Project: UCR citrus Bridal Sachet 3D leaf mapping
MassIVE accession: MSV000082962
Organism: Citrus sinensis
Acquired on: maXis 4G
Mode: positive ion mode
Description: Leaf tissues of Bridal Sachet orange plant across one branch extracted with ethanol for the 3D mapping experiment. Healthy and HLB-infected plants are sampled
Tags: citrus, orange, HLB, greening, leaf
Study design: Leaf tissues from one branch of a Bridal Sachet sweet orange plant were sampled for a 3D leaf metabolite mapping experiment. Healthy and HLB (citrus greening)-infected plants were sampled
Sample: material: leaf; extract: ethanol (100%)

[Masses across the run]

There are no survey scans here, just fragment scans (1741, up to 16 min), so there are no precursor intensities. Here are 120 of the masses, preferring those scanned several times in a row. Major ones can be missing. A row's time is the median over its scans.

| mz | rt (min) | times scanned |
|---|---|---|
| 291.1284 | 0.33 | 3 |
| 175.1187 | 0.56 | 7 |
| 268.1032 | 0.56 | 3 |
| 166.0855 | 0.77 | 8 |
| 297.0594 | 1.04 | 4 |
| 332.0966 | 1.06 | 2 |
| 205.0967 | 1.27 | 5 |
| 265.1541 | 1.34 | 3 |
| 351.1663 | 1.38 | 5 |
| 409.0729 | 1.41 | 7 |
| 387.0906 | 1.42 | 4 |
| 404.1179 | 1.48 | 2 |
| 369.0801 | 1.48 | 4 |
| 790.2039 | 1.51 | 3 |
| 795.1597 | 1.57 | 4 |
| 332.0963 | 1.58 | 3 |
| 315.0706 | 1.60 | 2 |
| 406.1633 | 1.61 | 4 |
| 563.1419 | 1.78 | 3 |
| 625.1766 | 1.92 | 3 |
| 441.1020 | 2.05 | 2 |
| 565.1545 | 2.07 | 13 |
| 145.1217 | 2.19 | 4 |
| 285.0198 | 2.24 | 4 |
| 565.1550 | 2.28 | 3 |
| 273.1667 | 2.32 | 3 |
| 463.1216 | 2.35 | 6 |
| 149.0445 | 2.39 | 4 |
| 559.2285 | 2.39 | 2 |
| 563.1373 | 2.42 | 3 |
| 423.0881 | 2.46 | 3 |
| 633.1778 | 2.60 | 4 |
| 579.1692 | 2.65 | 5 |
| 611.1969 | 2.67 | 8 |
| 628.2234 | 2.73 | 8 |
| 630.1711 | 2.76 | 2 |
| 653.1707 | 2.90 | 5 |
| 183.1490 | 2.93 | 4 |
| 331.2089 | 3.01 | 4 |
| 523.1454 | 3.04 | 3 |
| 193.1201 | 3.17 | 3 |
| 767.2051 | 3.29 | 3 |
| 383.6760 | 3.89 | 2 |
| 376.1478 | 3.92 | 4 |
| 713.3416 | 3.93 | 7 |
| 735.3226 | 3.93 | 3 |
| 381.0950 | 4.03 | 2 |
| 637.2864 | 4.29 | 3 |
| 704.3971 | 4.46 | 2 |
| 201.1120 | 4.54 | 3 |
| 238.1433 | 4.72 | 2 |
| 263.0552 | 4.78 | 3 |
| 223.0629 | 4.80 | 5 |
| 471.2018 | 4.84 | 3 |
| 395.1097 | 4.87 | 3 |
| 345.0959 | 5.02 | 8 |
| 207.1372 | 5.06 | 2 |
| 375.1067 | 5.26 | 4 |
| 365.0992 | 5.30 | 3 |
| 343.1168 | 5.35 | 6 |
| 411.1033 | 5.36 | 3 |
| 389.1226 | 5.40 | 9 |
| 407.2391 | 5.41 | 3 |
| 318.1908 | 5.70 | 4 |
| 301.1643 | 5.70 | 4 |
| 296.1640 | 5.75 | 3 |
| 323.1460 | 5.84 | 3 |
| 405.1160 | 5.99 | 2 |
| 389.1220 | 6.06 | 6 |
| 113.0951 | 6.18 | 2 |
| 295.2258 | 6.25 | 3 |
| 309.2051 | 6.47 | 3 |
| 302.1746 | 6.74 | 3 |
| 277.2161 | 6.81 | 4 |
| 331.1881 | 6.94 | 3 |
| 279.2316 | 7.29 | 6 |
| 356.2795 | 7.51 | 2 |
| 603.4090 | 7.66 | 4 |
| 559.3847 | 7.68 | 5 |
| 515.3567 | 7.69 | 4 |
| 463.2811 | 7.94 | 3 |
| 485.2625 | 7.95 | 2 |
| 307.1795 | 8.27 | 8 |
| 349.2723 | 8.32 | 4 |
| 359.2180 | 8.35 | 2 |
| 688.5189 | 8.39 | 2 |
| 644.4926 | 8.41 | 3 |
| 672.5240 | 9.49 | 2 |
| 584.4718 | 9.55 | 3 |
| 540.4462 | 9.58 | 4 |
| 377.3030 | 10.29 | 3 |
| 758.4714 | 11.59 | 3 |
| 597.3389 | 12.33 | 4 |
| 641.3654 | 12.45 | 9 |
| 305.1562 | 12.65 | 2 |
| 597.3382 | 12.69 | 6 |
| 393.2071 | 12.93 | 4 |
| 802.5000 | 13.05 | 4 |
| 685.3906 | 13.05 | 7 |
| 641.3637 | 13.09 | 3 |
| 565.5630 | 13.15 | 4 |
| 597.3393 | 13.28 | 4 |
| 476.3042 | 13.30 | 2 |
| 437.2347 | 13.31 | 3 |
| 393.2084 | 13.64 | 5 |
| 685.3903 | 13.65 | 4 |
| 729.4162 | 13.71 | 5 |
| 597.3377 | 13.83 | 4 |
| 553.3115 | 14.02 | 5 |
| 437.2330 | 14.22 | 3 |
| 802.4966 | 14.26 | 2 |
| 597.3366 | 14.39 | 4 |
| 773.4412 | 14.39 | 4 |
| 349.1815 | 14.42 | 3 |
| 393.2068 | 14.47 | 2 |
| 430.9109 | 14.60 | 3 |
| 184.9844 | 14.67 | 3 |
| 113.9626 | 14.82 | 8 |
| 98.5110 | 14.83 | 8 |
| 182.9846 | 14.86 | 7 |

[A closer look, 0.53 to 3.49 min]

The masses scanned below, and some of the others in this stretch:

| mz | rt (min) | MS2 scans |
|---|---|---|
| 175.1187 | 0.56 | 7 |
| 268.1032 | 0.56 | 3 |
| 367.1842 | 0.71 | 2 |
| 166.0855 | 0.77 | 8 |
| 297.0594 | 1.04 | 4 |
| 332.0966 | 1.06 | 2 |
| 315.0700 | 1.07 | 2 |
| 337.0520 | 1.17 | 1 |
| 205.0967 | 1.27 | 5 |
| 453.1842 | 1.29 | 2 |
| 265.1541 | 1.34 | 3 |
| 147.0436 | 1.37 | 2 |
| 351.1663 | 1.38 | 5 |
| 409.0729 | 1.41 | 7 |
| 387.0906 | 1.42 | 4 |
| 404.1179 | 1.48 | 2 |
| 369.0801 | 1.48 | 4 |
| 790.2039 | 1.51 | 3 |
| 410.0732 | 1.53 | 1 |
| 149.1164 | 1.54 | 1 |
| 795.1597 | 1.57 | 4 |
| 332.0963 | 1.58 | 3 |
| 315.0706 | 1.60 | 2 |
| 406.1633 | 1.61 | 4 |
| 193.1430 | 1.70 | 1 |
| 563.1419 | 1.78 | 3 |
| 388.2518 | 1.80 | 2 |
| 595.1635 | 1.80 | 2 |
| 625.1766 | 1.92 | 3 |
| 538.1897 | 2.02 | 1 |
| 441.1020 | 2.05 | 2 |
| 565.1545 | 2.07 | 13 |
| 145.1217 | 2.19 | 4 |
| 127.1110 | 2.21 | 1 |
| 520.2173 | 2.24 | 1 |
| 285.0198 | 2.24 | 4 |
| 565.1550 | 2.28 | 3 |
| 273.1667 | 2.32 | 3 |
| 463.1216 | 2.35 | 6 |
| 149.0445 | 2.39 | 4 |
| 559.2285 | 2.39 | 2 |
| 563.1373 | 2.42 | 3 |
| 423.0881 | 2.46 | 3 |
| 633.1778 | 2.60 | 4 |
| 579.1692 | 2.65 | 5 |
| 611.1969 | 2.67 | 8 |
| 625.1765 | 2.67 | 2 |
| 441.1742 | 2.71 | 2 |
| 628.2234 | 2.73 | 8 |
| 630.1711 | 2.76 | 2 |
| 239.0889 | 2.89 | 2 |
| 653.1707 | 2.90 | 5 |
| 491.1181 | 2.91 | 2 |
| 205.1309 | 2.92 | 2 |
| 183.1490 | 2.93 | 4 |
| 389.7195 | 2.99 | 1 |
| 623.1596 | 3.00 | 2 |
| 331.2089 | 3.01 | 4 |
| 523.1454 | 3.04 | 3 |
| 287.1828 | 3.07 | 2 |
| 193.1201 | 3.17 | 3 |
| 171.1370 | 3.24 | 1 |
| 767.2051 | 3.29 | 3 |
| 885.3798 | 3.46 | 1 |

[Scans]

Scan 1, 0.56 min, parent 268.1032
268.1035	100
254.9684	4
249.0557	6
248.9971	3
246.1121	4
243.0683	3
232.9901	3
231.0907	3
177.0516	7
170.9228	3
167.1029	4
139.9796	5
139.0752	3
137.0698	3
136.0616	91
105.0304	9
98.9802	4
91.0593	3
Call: Assigned product ions: 136.0616 C5H6N5+, 105.0304 C2H5N2O3+. Ion C10H14N5O4+, likely [M+H]+ of C10H13N5O4; structure open. (p = 0.93).
Ranked candidates for C10H13N5O4 [M+H]+: Adenosine, Nc1ncnc2c1ncn2C1OC(CO)C(O)C1O (0.12); none of these (0.88)

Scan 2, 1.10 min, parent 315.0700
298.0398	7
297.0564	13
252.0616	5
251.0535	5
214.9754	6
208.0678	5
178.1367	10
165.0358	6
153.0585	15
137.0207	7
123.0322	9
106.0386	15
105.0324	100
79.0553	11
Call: Ion formula C13H15O9+; adduct and structure open. Another ion of the same compound would help confirm this. (p = 0.97)

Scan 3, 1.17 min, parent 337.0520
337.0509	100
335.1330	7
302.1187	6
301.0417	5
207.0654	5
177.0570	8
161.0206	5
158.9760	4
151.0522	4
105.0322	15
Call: Ion C13H14NaO9+, likely [M+Na]+ of C13H14O9; structure open. Another ion of the same compound would help confirm this. (p = 0.93)

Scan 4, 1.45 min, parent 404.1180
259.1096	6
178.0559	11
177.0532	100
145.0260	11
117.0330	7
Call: Fragments: 177.0532 C10H9O3+, 117.0330 C8H5O+. Likely O-Feruloylgalactaric acid, COc1cc(C=CC(=O)OC(C(=O)O)C(O)C(O)C(O)C(=O)O)ccc1O (C16H18O11, [M+NH4]+). (p = 0.79).
Ranked candidates for C16H18O11 [M+NH4]+: O-Feruloylgalactaric acid, COc1cc(C=CC(=O)OC(C(=O)O)C(O)C(O)C(O)C(=O)O)ccc1O (0.79); none of these (0.21)

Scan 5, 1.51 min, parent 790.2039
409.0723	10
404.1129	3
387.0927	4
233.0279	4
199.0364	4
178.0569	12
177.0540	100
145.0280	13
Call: Comes out with scan 4, and together they fit one molecule, C16H18O11, as [M+NH4]+ there and [2M+NH4]+ here. So this ion is probably C32H40NO22+.

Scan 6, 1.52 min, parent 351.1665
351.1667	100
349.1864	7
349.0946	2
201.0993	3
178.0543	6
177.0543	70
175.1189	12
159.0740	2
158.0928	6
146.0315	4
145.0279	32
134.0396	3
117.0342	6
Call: Peaks explained: 177.0543 C10H9O3+, 175.1189 C6H15N4O2+, 145.0279 C9H5O2+. Level 3: related to the [M+H]+ ion of Feruloyl agmatine, COc1cc(C=CC(=O)NCCCCN=C(N)N)ccc1O, with +CO2 (+43.9898 Da). That gives C16H22N4O5 ([M+H]+). The scaffold is a hypothesis.

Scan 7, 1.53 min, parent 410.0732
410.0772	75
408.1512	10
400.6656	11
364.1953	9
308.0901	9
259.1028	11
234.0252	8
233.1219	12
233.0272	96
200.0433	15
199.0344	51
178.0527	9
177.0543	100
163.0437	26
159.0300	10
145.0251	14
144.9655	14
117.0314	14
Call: [M+Na]+ of C16H18O11; a weak lead is O-Feruloylgalactaric acid, COc1cc(C=CC(=O)OC(C(=O)O)C(O)C(O)C(O)C(=O)O)ccc1O or something close to it. What was isolated is the M+1 isotope of that ion. (p = 0.56)

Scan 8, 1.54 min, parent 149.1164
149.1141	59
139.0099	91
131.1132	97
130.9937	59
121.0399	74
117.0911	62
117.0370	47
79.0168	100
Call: Tentative composition C7H17O3+. A better scan would help confirm this.

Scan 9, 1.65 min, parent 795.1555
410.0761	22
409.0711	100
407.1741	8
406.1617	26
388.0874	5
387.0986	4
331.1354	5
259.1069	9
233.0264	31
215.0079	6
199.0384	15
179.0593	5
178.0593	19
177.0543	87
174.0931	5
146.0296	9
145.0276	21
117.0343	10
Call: Peaks explained: 199.0384 C12H7O3+, 177.0543 C10H9O3+, 145.0276 C9H5O2+. Ion formula C32H36NaO22+; adduct and structure open. (p = 0.97) Likely class: Organooxygen compounds.

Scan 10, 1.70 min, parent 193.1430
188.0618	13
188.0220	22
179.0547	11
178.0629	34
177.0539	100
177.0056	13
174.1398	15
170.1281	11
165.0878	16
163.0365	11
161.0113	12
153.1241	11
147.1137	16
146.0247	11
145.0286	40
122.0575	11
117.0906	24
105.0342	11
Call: Ion formula C9H21O4+; adduct and structure open. A better scan would help confirm this. Some main peaks are unassigned, so the spectrum may be mixed.

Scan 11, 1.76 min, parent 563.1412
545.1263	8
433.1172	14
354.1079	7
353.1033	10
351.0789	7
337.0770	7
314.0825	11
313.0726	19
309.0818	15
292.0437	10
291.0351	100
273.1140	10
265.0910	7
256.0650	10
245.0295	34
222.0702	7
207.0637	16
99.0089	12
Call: Tentative composition C26H27O14+. A better scan would help confirm this. (p = 0.70)

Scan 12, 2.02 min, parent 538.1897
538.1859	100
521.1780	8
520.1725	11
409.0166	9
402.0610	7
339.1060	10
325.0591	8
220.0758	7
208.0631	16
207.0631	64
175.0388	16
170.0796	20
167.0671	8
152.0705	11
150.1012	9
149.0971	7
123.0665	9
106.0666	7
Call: Tentative composition C25H32NO12+. A better scan would help confirm this. (p = 0.85)

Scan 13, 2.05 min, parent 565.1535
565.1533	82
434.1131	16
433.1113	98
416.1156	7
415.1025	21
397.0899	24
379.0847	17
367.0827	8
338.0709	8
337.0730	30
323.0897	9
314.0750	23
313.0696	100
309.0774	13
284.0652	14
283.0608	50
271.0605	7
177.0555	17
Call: Assigned ions: 433.1113 C21H21O10+, 337.0730 C12H17O11+, 313.0696 C17H13O6+, 283.0608 C16H11O5+. Ion C26H29O14+, likely [M+H]+ of C26H28O14; structure open. (p = 0.97). Likely class: Flavonoids.
Ranked candidates for C26H28O14 [M+H]+: Isovitexin 2''-O-arabinoside, O=c1cc(-c2ccc(O)cc2)oc2cc(O)c(C3OC(CO)C(O)C(O)C3OC3OCC(O)C(O)C3O)c(O)c12 (0.10); O=c1cc(-c2ccc(O)cc2)oc2c(C3OC(CO)C(O)C(O)C3OC3OCC(O)C(O)C3O)c(O)cc(O)c12 (0.06); O=c1cc(-c2ccc(O)cc2)oc2c(C3OC(CO)C(O)C(O)C3OC3OC(CO)C(O)C3O)c(O)cc(O)c12 (0.04); none of these (0.80)

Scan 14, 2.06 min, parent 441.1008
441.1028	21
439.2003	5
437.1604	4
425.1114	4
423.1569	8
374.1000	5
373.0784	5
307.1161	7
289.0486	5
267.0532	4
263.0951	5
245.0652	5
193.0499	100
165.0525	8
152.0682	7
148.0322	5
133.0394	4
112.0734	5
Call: Tentative composition C19H21O12+. A better scan would help confirm this. (p = 0.82)

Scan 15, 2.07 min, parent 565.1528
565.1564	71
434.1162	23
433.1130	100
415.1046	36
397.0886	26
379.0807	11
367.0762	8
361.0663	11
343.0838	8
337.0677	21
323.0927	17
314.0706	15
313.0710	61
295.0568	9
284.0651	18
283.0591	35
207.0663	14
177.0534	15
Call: Fragments: 433.1130 C21H21O10+, 397.0886 C21H17O8+, 337.0677 C19H13O6+, 323.0927 C19H15O5+, 313.0710 C17H13O6+, 283.0591 C16H11O5+. Ion C26H29O14+, likely [M+H]+ of C26H28O14; structure open. (p = 0.98).
Ranked candidates for C26H28O14 [M+H]+: Isovitexin 2''-O-arabinoside, O=c1cc(-c2ccc(O)cc2)oc2cc(O)c(C3OC(CO)C(O)C(O)C3OC3OCC(O)C(O)C3O)c(O)c12 (0.10); O=c1cc(-c2ccc(O)cc2)oc2c(C3OC(CO)C(O)C(O)C3OC3OCC(O)C(O)C3O)c(O)cc(O)c12 (0.06); O=c1cc(-c2ccc(O)cc2)oc2c(C3OC(CO)C(O)C(O)C3OC3OC(CO)C(O)C3O)c(O)cc(O)c12 (0.04); none of these (0.80)

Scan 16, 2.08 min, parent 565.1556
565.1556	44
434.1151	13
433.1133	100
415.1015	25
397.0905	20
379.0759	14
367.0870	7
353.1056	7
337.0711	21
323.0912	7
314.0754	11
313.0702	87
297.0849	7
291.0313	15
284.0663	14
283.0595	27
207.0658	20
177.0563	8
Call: Fragment formulas: 433.1133 C21H21O10+, 313.0702 C17H13O6+. Ion C26H29O14+, likely [M+H]+ of C26H28O14; structure open. (p = 0.97). Likely class: Flavonoids.
Ranked candidates for C26H28O14 [M+H]+: Isovitexin 2''-O-arabinoside, O=c1cc(-c2ccc(O)cc2)oc2cc(O)c(C3OC(CO)C(O)C(O)C3OC3OCC(O)C(O)C3O)c(O)c12 (0.10); O=c1cc(-c2ccc(O)cc2)oc2c(C3OC(CO)C(O)C(O)C3OC3OCC(O)C(O)C3O)c(O)cc(O)c12 (0.06); O=c1cc(-c2ccc(O)cc2)oc2c(C3OC(CO)C(O)C(O)C3OC3OC(CO)C(O)C3O)c(O)cc(O)c12 (0.04); none of these (0.80)

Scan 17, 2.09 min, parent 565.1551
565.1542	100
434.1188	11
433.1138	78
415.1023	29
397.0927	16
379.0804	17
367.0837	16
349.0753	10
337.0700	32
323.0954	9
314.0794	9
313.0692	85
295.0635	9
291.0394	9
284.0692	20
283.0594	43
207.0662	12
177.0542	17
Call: Assigned ions: 433.1138 C21H21O10+, 313.0692 C17H13O6+, 283.0594 C16H11O5+. Ion C26H29O14+, likely [M+H]+ of C26H28O14; structure open. (p = 0.97). Likely class: Flavonoids.
Ranked candidates for C26H28O14 [M+H]+: Isovitexin 2''-O-arabinoside, O=c1cc(-c2ccc(O)cc2)oc2cc(O)c(C3OC(CO)C(O)C(O)C3OC3OCC(O)C(O)C3O)c(O)c12 (0.10); O=c1cc(-c2ccc(O)cc2)oc2c(C3OC(CO)C(O)C(O)C3OC3OCC(O)C(O)C3O)c(O)cc(O)c12 (0.06); O=c1cc(-c2ccc(O)cc2)oc2c(C3OC(CO)C(O)C(O)C3OC3OC(CO)C(O)C3O)c(O)cc(O)c12 (0.04); none of these (0.80)

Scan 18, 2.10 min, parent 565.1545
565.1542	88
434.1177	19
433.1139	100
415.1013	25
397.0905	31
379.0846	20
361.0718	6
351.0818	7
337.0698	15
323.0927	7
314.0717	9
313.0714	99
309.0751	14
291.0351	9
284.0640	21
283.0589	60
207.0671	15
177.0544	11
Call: Fragments: 433.1139 C21H21O10+, 415.1013 C21H19O9+, 397.0905 C21H17O8+, 379.0846 C14H19O12+, 313.0714 C17H13O6+, 283.0589 C16H11O5+. Ion C26H29O14+, likely [M+H]+ of C26H28O14; structure open. (p = 0.96).
Ranked candidates for C26H28O14 [M+H]+: Isovitexin 2''-O-arabinoside, O=c1cc(-c2ccc(O)cc2)oc2cc(O)c(C3OC(CO)C(O)C(O)C3OC3OCC(O)C(O)C3O)c(O)c12 (0.10); O=c1cc(-c2ccc(O)cc2)oc2c(C3OC(CO)C(O)C(O)C3OC3OCC(O)C(O)C3O)c(O)cc(O)c12 (0.06); O=c1cc(-c2ccc(O)cc2)oc2c(C3OC(CO)C(O)C(O)C3OC3OC(CO)C(O)C3O)c(O)cc(O)c12 (0.04); none of these (0.80)

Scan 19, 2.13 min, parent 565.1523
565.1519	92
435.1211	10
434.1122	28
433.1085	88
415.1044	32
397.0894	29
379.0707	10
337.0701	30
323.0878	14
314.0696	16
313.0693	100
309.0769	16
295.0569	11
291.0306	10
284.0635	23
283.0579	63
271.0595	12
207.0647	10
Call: Fragment formulas: 433.1085 C21H21O10+, 397.0894 C21H17O8+, 337.0701 C19H13O6+, 313.0693 C17H13O6+, 309.0769 C18H13O5+, 283.0579 C16H11O5+. Ion C26H29O14+, likely [M+H]+ of C26H28O14; structure open. (p = 0.96). Likely class: Flavonoids.
Ranked candidates for C26H28O14 [M+H]+: Isovitexin 2''-O-arabinoside, O=c1cc(-c2ccc(O)cc2)oc2cc(O)c(C3OC(CO)C(O)C(O)C3OC3OCC(O)C(O)C3O)c(O)c12 (0.10); O=c1cc(-c2ccc(O)cc2)oc2c(C3OC(CO)C(O)C(O)C3OC3OCC(O)C(O)C3O)c(O)cc(O)c12 (0.06); O=c1cc(-c2ccc(O)cc2)oc2c(C3OC(CO)C(O)C(O)C3OC3OC(CO)C(O)C3O)c(O)cc(O)c12 (0.04); none of these (0.80)

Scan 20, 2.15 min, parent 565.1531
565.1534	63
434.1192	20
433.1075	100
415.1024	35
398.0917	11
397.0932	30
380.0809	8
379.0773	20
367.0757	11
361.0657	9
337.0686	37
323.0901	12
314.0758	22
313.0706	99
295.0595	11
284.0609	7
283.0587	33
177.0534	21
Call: Peaks explained: 433.1075 C21H21O10+, 337.0686 C19H13O6+, 313.0706 C17H13O6+. Ion C26H29O14+, likely [M+H]+ of C26H28O14; structure open. (p = 0.98).
Ranked candidates for C26H28O14 [M+H]+: Isovitexin 2''-O-arabinoside, O=c1cc(-c2ccc(O)cc2)oc2cc(O)c(C3OC(CO)C(O)C(O)C3OC3OCC(O)C(O)C3O)c(O)c12 (0.10); O=c1cc(-c2ccc(O)cc2)oc2c(C3OC(CO)C(O)C(O)C3OC3OCC(O)C(O)C3O)c(O)cc(O)c12 (0.06); O=c1cc(-c2ccc(O)cc2)oc2c(C3OC(CO)C(O)C(O)C3OC3OC(CO)C(O)C3O)c(O)cc(O)c12 (0.04); none of these (0.80)

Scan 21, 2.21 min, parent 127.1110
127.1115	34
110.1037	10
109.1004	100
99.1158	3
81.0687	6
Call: Assigned ions: 109.1004 C8H13+, 81.0687 C6H9+. Ion formula C8H15O+; adduct and structure open. (p = 1.00)

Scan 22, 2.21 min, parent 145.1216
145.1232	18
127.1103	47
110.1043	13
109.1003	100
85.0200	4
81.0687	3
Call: Fragment formulas: 127.1103 C8H15O+, 109.1003 C8H13+. Ion C8H17O2+, likely [M+H]+ of C8H16O2; structure open. (p = 0.85).
Ranked candidates for C8H16O2 [M+H]+: Tetrahydro-2,5-dimethyl-2H-pyranmethanol, CC1CCC(C)(CO)OC1 (0.13); none of these (0.87)

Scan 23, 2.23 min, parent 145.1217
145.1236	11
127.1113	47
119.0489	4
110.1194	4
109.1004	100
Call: Assigned product ions: 127.1113 C8H15O+, 109.1004 C8H13+. Ion C8H17O2+, likely [M+H]+ of C8H16O2; structure open. (p = 0.85)

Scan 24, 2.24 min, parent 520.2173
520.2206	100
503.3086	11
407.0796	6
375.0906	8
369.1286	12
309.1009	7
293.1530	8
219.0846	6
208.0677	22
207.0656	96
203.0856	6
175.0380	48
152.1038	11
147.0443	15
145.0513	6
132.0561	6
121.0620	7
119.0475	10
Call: Ion formula C26H34NO10+; adduct and structure open. (p = 0.97) Likely class: Cinnamic acids and derivatives. A better scan would help confirm this.

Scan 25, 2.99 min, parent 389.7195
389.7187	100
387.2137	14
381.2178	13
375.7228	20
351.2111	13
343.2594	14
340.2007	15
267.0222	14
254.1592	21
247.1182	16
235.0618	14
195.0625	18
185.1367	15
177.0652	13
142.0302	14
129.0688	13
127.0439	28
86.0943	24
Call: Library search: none. No formula scored well.

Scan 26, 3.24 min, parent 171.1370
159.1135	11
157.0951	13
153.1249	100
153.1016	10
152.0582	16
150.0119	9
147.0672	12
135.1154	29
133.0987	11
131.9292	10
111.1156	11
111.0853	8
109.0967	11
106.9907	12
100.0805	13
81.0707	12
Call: Assigned ions: 135.1154 C10H15+, 111.1156 C8H15+, 81.0707 C6H9+. Ion formula C10H19O2+; adduct and structure open.

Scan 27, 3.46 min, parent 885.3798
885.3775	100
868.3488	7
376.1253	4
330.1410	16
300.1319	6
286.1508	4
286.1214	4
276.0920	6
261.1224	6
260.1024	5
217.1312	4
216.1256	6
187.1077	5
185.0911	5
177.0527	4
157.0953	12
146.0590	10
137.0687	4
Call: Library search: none. No formula scored well. Precursor loses NH3 to 868.3488.

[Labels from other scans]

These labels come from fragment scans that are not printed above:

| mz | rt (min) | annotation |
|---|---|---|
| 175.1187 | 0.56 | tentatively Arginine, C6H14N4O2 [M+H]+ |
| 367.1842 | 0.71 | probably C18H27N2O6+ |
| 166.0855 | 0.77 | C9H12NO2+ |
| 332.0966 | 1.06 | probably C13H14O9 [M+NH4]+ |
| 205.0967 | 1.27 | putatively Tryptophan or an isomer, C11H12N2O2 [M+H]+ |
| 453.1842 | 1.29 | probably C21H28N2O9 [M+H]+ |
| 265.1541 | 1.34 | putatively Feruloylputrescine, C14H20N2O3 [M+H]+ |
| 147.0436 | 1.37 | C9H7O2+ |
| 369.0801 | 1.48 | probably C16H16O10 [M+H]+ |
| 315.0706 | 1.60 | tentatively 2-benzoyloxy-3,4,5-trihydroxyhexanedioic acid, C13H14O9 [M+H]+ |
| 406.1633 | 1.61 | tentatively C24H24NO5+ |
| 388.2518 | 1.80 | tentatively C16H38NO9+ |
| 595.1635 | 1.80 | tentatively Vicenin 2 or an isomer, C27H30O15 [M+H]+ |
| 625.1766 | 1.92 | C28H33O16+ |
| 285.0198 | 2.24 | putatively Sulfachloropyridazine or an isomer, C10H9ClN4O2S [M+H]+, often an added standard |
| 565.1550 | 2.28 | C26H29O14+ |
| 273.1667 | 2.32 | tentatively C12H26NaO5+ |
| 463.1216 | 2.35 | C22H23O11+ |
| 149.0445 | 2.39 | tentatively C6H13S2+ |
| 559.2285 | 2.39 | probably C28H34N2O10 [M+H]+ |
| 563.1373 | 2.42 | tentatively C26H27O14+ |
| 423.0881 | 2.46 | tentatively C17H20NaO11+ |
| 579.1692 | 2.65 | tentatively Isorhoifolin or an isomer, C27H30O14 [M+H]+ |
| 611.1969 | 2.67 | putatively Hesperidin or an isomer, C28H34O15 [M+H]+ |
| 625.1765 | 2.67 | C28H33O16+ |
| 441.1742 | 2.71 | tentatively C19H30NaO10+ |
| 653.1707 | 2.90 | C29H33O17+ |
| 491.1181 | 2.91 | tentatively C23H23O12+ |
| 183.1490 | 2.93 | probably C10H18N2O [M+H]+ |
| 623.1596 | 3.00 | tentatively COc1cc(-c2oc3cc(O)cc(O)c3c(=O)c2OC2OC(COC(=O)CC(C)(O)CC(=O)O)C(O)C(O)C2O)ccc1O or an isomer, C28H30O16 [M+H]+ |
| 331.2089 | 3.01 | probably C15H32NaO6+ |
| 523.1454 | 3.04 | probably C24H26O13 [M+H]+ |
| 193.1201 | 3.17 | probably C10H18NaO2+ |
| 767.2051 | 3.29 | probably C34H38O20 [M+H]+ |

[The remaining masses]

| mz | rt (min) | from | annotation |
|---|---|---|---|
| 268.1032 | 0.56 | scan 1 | probably C10H13N5O4 [M+H]+ |
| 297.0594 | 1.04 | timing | probably [M+H-H2O]+ of the molecule that gives 332.0966 (C13H14O9) |
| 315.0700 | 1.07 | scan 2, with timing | probably [M+H]+ of the molecule that gives 332.0966 (C13H14O9) |
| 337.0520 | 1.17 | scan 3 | probably C13H14O9 [M+Na]+ |
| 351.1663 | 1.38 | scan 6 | probably C16H22N4O5 [M+H]+ |
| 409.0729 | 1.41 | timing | probably [M+Na]+ of the molecule that gives 404.1179 (likely O-Feruloylgalactaric acid) |
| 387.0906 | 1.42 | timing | probably [M+H]+ of the molecule that gives 404.1179 (likely O-Feruloylgalactaric acid) |
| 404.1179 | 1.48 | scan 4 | likely O-Feruloylgalactaric acid, C16H18O11 [M+NH4]+ |
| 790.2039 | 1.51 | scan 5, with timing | probably [2M+NH4]+ of the molecule that gives 404.1179 (likely O-Feruloylgalactaric acid) |
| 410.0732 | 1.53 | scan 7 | perhaps an isotope peak of C16H18NaO11+ |
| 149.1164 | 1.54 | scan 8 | tentatively C7H17O3+ |
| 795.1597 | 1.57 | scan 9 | C32H36NaO22+ |
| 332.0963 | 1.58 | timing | probably [M+NH4]+ of the molecule that gives 315.0706 (C13H14O9) |
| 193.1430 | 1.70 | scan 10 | probably C9H21O4+ (the spectrum may be mixed) |
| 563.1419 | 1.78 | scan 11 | tentatively C26H27O14+ |
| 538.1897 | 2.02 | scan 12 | tentatively C25H32NO12+ |
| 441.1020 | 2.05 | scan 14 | tentatively C19H21O12+ |
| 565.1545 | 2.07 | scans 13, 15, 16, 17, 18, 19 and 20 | probably C26H28O14 [M+H]+ |
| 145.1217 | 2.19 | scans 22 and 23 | probably C8H16O2 [M+H]+ |
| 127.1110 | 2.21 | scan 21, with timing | probably [M+H-H2O]+ of the molecule that gives 145.1217 (C8H16O2) |
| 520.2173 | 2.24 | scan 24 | probably C26H34NO10+ |
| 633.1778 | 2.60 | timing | probably [M+Na]+ of the molecule that gives 611.1969 (putatively Hesperidin or an isomer) |
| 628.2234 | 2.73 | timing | probably [M+NH4]+ of the molecule that gives 611.1969 (putatively Hesperidin or an isomer) |
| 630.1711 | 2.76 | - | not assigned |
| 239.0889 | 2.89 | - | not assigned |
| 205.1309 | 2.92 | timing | probably [M+Na]+ of the molecule that gives 183.1490 (C10H18N2O) |
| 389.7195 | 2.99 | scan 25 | not assigned |
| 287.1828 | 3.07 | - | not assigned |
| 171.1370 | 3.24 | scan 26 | probably C10H19O2+ |
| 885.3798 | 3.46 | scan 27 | not assigned |

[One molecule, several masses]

- At 1.06 min, 3 masses probably come from one molecule, C13H14O9: 332.0966 [M+NH4]+, 315.0700 [M+H]+ and 297.0594 [M+H-H2O]+.
- At 1.48 min, 4 masses probably come from one molecule, likely O-Feruloylgalactaric acid (C16H18O11): 404.1179 [M+NH4]+, 387.0906 [M+H]+, 409.0729 [M+Na]+ and 790.2039 [2M+NH4]+.
- At 1.60 min, 2 masses probably come from one molecule, tentatively 2-benzoyloxy-3,4,5-trihydroxyhexanedioic acid (C13H14O9): 315.0706 [M+H]+ and 332.0963 [M+NH4]+.
- At 2.19 min, 2 masses probably come from one molecule, C8H16O2: 145.1217 [M+H]+ and 127.1110 [M+H-H2O]+.
- At 2.67 min, 3 masses probably come from one molecule, putatively Hesperidin or an isomer (C28H34O15): 611.1969 [M+H]+, 633.1778 [M+Na]+ and 628.2234 [M+NH4]+.
- At 2.93 min, 2 masses probably come from one molecule, C10H18N2O: 183.1490 [M+H]+ and 205.1309 [M+Na]+.